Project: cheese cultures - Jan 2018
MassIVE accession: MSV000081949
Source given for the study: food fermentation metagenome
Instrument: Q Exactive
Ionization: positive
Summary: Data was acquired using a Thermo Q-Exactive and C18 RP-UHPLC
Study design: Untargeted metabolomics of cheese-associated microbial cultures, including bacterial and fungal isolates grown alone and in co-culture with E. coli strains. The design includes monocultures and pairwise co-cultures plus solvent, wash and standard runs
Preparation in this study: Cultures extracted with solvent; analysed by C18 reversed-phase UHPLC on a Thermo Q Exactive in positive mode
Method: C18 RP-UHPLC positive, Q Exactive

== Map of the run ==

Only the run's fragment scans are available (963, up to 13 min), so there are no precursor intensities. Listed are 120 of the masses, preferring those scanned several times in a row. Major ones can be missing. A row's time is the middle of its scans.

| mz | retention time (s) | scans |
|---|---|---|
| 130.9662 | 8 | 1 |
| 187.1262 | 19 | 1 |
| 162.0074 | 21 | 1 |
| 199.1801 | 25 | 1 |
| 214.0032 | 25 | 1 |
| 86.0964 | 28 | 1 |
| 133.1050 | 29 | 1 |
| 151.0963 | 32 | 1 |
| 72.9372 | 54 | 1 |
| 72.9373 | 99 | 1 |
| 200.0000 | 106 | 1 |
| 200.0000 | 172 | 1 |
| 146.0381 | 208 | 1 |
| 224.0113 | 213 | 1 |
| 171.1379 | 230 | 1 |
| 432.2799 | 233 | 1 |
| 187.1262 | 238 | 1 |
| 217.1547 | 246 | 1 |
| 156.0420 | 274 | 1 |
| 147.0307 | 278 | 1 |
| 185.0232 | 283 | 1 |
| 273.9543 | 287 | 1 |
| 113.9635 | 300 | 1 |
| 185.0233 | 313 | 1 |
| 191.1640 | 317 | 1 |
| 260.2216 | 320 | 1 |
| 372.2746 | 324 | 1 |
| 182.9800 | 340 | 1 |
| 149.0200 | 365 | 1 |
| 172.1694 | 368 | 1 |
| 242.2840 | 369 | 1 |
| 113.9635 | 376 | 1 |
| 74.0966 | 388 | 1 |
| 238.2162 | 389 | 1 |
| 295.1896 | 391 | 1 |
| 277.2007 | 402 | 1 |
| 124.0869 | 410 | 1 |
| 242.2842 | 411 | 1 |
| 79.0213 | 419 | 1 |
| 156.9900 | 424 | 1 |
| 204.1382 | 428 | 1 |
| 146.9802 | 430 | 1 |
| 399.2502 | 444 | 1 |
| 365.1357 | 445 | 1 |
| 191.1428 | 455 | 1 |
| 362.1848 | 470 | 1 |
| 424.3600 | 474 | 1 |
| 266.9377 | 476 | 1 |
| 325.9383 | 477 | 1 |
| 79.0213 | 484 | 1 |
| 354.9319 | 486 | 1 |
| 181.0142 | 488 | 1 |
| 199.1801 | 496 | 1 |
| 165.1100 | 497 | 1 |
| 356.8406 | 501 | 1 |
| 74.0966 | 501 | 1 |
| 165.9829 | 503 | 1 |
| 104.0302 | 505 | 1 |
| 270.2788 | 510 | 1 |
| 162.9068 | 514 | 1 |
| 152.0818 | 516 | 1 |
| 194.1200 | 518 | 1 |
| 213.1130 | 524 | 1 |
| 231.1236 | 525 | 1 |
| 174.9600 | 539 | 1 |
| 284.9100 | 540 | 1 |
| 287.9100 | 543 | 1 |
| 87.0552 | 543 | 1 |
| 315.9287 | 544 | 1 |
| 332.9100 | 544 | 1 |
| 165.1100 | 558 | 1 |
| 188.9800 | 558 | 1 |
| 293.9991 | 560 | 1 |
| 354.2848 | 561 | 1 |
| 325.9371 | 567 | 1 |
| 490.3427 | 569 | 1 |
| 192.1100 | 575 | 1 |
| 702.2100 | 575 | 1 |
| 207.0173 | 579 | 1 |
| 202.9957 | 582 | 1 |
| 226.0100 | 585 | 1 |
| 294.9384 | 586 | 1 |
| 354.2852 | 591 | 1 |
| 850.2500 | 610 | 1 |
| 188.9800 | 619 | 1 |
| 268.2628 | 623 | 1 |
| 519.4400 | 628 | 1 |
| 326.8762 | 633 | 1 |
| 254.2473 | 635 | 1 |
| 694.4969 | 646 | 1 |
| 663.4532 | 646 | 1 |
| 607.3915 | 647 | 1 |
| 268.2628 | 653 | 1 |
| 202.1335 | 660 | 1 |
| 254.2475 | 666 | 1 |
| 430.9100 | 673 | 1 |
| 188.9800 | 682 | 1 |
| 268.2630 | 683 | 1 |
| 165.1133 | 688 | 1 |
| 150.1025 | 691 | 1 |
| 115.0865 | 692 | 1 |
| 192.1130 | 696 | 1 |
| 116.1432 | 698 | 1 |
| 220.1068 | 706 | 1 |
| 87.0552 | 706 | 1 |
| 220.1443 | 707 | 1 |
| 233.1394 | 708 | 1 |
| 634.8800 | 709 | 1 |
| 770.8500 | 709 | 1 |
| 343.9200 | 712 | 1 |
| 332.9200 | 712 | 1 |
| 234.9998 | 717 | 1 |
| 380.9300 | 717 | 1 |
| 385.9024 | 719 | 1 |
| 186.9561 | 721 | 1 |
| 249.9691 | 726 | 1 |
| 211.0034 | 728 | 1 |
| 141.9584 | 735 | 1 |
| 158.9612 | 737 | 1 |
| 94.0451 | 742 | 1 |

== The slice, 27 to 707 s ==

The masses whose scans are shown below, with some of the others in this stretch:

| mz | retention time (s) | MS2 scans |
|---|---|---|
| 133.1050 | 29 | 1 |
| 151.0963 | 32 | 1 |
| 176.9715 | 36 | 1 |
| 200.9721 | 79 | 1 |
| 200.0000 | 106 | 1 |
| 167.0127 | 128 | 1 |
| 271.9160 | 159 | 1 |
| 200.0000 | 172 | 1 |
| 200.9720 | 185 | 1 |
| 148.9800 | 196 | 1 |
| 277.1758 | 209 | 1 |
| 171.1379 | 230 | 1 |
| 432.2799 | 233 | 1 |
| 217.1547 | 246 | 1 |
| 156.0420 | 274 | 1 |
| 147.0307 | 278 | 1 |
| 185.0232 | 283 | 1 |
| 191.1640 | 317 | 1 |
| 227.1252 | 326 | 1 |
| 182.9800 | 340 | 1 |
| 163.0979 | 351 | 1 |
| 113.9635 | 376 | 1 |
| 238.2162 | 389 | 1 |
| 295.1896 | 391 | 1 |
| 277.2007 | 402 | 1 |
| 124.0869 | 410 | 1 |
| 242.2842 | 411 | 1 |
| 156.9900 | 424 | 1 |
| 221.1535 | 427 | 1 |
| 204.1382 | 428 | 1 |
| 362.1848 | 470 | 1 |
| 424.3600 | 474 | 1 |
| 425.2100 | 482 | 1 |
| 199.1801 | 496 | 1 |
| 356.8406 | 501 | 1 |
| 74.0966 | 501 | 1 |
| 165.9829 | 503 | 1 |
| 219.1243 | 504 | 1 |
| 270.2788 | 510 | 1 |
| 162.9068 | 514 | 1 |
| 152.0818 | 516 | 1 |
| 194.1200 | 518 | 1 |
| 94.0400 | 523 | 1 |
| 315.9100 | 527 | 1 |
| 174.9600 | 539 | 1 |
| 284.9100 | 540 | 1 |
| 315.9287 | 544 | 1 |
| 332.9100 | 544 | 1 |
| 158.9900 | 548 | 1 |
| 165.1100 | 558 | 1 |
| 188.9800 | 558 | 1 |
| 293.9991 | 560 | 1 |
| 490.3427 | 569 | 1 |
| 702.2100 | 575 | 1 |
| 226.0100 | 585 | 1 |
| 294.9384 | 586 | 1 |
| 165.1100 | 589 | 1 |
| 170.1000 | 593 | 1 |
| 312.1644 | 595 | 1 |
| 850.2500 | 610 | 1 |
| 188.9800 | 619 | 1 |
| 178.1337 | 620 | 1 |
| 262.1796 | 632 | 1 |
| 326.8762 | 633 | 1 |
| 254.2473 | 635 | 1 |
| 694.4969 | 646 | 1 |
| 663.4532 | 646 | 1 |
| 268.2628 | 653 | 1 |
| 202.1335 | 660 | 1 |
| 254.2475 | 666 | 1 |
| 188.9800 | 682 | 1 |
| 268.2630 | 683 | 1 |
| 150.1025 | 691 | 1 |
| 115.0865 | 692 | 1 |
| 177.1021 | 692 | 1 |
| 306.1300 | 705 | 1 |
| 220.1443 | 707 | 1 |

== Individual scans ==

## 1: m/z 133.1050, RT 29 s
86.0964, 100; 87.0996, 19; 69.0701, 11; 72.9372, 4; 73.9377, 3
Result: Tentatively Isoleucine, CCC(C)C(N)C(=O)O or a related isomer (C6H13NO2, [M+H]+). The selected precursor is its M+1 isotope peak. (p = 0.53)

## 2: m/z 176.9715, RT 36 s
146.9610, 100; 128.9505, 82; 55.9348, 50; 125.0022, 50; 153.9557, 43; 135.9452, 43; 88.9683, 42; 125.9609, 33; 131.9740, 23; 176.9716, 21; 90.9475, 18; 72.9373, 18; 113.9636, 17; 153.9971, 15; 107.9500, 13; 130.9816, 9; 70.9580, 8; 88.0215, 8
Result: Likely inorganic or metal-containing ion. (p = 0.80)

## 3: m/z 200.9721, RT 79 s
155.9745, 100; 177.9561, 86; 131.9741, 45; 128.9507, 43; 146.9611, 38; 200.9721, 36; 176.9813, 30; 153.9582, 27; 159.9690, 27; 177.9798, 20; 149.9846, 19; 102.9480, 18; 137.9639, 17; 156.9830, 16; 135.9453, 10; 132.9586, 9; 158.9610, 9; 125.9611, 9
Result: Likely inorganic or metal-containing ion. A better scan would help confirm this. (p = 0.76)

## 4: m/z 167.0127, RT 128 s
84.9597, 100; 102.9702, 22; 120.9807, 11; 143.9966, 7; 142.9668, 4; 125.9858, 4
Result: Likely inorganic or metal-containing ion. (p = 0.80)

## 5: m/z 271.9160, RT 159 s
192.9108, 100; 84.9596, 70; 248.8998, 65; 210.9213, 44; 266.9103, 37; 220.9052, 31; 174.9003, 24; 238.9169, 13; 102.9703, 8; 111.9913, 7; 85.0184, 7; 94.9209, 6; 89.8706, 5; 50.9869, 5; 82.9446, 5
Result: Likely inorganic or metal-containing ion. (p = 0.80)

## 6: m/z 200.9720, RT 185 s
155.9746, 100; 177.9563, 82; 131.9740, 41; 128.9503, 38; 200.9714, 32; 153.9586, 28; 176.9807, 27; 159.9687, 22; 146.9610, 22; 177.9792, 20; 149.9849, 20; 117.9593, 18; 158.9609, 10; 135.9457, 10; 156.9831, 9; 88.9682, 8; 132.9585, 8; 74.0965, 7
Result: Likely inorganic or metal-containing ion. A better scan would help confirm this. (p = 0.77)

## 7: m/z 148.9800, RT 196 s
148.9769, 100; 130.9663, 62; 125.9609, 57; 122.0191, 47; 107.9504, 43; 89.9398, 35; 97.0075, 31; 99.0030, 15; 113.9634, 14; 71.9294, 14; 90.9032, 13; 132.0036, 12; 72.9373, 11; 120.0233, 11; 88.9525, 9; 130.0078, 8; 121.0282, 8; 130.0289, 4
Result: Likely inorganic or metal-containing ion. (p = 0.80)

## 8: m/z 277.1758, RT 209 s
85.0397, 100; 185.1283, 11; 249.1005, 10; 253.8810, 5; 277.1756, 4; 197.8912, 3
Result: Ion formula probably C12H25N2O5+. The call may need more than this one scan. (p = 0.66).
Assigned peaks: 277.1756 C12H25N2O5+ precursor; 185.1283 C9H17N2O2+ (C3H8O3 lost); 85.0397 C3H5N2O+

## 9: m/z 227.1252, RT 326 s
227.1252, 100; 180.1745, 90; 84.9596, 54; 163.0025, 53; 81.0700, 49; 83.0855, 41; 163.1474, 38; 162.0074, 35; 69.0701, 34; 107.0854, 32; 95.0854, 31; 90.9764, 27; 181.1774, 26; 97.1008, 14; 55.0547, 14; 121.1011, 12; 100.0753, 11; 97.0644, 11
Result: Likely formula C10H20O4 ([M+Na]+, ion C10H20NaO4+).

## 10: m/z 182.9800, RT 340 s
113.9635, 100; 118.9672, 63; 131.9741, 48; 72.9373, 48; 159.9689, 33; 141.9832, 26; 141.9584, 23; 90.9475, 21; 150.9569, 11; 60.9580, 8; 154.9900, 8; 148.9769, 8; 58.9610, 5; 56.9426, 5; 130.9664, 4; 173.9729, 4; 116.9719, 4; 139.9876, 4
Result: Likely inorganic or metal-containing ion. (p = 0.80)

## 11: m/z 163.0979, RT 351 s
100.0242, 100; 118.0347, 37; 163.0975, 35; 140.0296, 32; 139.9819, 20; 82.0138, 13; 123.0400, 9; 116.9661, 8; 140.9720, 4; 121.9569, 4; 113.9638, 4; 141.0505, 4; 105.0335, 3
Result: Ion formula probably C8H11N4+. The call may need more than this one scan. Some main peaks are unassigned, so the spectrum may be mixed.

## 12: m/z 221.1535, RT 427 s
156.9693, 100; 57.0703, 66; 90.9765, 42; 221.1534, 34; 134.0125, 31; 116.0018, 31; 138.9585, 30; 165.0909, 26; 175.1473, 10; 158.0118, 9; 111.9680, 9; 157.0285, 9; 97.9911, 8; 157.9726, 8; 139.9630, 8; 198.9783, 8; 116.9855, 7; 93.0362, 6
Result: Likely formula C14H20O2 ([M+H]+, ion C14H21O2+). Some main peaks are unassigned, so the spectrum may be mixed.

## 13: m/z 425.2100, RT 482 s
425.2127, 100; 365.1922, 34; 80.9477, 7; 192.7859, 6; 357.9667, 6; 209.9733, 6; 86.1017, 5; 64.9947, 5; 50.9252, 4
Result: Candidate ion formulas, none certain: C24H30ClN4O+ 0.14.

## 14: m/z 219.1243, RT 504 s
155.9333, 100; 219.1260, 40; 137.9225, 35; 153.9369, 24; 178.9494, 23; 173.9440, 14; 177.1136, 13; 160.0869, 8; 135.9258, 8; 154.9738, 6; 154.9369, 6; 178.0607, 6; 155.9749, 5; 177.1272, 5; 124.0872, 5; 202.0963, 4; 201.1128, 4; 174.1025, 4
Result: Ion formula probably C11H15N4O+. The call may need more than this one scan. Some main peaks are unassigned, so the spectrum may be mixed.

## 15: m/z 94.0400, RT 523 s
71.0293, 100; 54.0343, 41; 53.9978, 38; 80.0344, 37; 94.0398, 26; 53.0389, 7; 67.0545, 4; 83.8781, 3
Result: No confident match or formula.

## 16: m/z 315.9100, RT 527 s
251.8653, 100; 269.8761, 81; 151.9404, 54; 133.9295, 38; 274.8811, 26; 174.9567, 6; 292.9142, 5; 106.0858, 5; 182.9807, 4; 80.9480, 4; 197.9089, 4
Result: Likely inorganic or metal-containing ion. (p = 0.80)

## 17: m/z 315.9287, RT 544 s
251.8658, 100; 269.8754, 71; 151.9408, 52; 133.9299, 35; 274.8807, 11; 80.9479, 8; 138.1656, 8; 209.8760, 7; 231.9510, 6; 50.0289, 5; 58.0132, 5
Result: Likely inorganic or metal-containing ion. (p = 0.80)

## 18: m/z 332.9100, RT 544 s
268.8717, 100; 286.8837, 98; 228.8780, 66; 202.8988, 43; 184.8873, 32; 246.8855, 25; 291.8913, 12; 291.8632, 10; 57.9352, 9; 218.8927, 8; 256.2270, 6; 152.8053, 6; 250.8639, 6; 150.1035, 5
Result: Likely inorganic or metal-containing ion. (p = 0.80)

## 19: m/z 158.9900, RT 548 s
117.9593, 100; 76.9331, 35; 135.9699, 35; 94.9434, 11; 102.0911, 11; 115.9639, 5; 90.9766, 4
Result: Likely inorganic or metal-containing ion. (p = 0.80)

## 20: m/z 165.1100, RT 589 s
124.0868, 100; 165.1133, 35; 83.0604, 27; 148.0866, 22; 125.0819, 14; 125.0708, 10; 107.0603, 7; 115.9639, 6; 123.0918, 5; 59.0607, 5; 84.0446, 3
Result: No annotation.

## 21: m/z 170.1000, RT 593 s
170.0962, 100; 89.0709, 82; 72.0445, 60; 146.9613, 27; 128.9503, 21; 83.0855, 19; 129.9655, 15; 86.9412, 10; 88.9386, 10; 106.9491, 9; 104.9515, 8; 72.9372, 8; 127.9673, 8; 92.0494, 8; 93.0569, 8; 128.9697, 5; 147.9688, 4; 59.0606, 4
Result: Unassigned.

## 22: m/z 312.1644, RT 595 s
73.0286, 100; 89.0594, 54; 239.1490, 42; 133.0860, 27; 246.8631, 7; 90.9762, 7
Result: Likely formula C12H22O8 ([M+NH4]+, ion C12H26NO8+). (p = 0.74). Likely class: Carboxylic acids and derivatives.
Candidates for C12H22O8 [M+NH4]+, with the chance of each: O=COCCOCCOCCOCCOCCOC=O (in silico): 0.18; not listed: 0.82
Assigned peaks: 239.1490 C10H23O6+ (C2H3NO2 lost); 133.0860 C6H13O3+; 89.0594 C4H9O2+; 73.0286 C3H5O2+

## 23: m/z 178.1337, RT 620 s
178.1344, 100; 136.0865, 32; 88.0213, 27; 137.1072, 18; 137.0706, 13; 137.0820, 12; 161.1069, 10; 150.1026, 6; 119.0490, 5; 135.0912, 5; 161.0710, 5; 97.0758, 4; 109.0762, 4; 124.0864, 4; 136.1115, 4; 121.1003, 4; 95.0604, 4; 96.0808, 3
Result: Ion formula probably C10H16N3+. (p = 0.78).
Assigned peaks: 178.1344 C10H16N3+ precursor; 161.1069 C10H13N2+ (NH3 lost); 150.1026 C8H12N3+ (C2H4 lost); 137.1072 C8H13N2+ (C2H3N lost); 136.1115 C9H14N+ (CH2N2 lost); 136.0865 C7H10N3+ (C3H6 lost); 135.0912 C8H11N2+ (C2H5N lost); 124.0864 C6H10N3+ (C4H6 lost); 121.1003 C9H13+ (CH3N3 lost); 109.0762 C6H9N2+ (C4H7N lost); 97.0758 C5H9N2+ (C5H7N lost); 96.0808 C6H10N+ (C4H6N2 lost); 95.0604 C5H7N2+ (C5H9N lost)

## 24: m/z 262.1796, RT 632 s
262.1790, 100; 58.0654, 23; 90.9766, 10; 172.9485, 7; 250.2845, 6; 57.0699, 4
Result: Ion formula C16H24NO2+; adduct and structure open. (p = 0.93).
Assigned peaks: 262.1790 C16H24NO2+ precursor; 58.0654 C3H8N+; 57.0699 C4H9+

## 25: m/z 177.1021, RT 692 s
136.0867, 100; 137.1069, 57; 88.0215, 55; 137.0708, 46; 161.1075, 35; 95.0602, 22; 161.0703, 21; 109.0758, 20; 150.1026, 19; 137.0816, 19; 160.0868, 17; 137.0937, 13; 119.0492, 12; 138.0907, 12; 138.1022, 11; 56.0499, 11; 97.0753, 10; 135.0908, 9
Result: Ion formula probably C10H13N2O+. The call may need more than this one scan.

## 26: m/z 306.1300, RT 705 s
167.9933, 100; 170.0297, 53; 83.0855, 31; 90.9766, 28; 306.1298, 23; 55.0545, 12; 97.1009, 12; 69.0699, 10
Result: Candidate ion formulas, none certain: C12H24N3O2S2+ 0.08.

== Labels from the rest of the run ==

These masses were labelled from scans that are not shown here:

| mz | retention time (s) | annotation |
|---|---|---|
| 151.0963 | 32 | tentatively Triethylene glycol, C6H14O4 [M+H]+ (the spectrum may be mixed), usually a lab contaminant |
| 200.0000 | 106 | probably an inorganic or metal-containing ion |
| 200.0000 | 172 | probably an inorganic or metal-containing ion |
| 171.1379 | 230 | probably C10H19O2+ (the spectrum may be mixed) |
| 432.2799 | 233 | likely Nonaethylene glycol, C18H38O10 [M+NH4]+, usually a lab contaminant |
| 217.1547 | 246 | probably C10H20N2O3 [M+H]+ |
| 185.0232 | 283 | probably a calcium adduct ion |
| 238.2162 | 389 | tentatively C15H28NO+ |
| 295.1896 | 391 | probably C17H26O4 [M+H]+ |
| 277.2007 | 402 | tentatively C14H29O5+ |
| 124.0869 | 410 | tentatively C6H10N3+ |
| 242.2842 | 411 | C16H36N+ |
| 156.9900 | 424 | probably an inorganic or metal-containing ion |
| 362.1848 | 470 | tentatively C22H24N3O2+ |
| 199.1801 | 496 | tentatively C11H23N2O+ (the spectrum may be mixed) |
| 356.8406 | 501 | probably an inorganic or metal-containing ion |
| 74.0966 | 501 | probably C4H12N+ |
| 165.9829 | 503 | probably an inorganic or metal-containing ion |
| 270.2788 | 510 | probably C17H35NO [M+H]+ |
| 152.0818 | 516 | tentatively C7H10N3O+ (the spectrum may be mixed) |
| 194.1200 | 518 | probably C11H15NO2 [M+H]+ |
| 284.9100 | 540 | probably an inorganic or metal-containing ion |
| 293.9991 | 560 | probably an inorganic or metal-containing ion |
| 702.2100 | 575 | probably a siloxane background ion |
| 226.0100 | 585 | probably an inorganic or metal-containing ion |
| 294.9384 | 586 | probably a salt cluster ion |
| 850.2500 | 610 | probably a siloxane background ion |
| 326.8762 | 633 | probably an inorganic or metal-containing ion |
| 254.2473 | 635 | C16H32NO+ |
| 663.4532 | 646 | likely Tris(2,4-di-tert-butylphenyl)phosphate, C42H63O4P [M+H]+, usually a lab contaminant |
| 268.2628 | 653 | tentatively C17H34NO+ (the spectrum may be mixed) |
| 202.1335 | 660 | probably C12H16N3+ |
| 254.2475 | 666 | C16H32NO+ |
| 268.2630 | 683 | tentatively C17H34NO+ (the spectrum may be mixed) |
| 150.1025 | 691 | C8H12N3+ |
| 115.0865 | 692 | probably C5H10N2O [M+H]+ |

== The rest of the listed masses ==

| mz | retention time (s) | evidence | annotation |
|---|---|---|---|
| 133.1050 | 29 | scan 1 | perhaps an isotope peak of C6H14NO2+ |
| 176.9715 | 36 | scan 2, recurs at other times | probably an inorganic or metal-containing ion (perhaps background, or a peak's tail) |
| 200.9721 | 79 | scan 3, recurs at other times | probably an inorganic or metal-containing ion (perhaps background, or a peak's tail) |
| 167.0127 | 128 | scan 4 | probably an inorganic or metal-containing ion |
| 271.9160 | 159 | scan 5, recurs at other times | probably an inorganic or metal-containing ion (perhaps background, or a peak's tail) |
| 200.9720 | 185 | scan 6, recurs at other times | probably an inorganic or metal-containing ion (perhaps background, or a peak's tail) |
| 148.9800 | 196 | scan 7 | probably an inorganic or metal-containing ion |
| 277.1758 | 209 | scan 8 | tentatively C12H25N2O5+ |
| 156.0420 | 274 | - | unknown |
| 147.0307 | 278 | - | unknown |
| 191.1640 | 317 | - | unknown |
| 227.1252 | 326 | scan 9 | probably C10H20O4 [M+Na]+ |
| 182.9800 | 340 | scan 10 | probably an inorganic or metal-containing ion |
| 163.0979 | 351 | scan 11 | tentatively C8H11N4+ (the spectrum may be mixed) |
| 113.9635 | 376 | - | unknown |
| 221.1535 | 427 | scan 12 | probably C14H20O2 [M+H]+ (the spectrum may be mixed) |
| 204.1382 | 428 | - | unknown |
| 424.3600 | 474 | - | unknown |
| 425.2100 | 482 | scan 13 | unknown |
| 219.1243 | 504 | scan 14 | tentatively C11H15N4O+ (the spectrum may be mixed) |
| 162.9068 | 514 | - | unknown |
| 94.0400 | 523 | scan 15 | unknown |
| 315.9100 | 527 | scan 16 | probably an inorganic or metal-containing ion |
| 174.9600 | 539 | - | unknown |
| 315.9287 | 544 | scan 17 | probably an inorganic or metal-containing ion |
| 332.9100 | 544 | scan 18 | probably an inorganic or metal-containing ion |
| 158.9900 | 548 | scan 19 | probably an inorganic or metal-containing ion |
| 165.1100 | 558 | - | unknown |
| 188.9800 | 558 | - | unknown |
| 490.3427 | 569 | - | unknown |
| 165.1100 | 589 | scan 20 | unknown |
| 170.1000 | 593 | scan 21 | unknown |
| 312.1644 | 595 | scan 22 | probably C12H22O8 [M+NH4]+ |
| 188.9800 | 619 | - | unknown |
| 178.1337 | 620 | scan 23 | tentatively C10H16N3+ |
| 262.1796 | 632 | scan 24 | C16H24NO2+ |
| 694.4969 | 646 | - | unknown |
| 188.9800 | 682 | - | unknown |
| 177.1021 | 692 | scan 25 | tentatively C10H13N2O+ |
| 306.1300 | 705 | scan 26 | unknown |
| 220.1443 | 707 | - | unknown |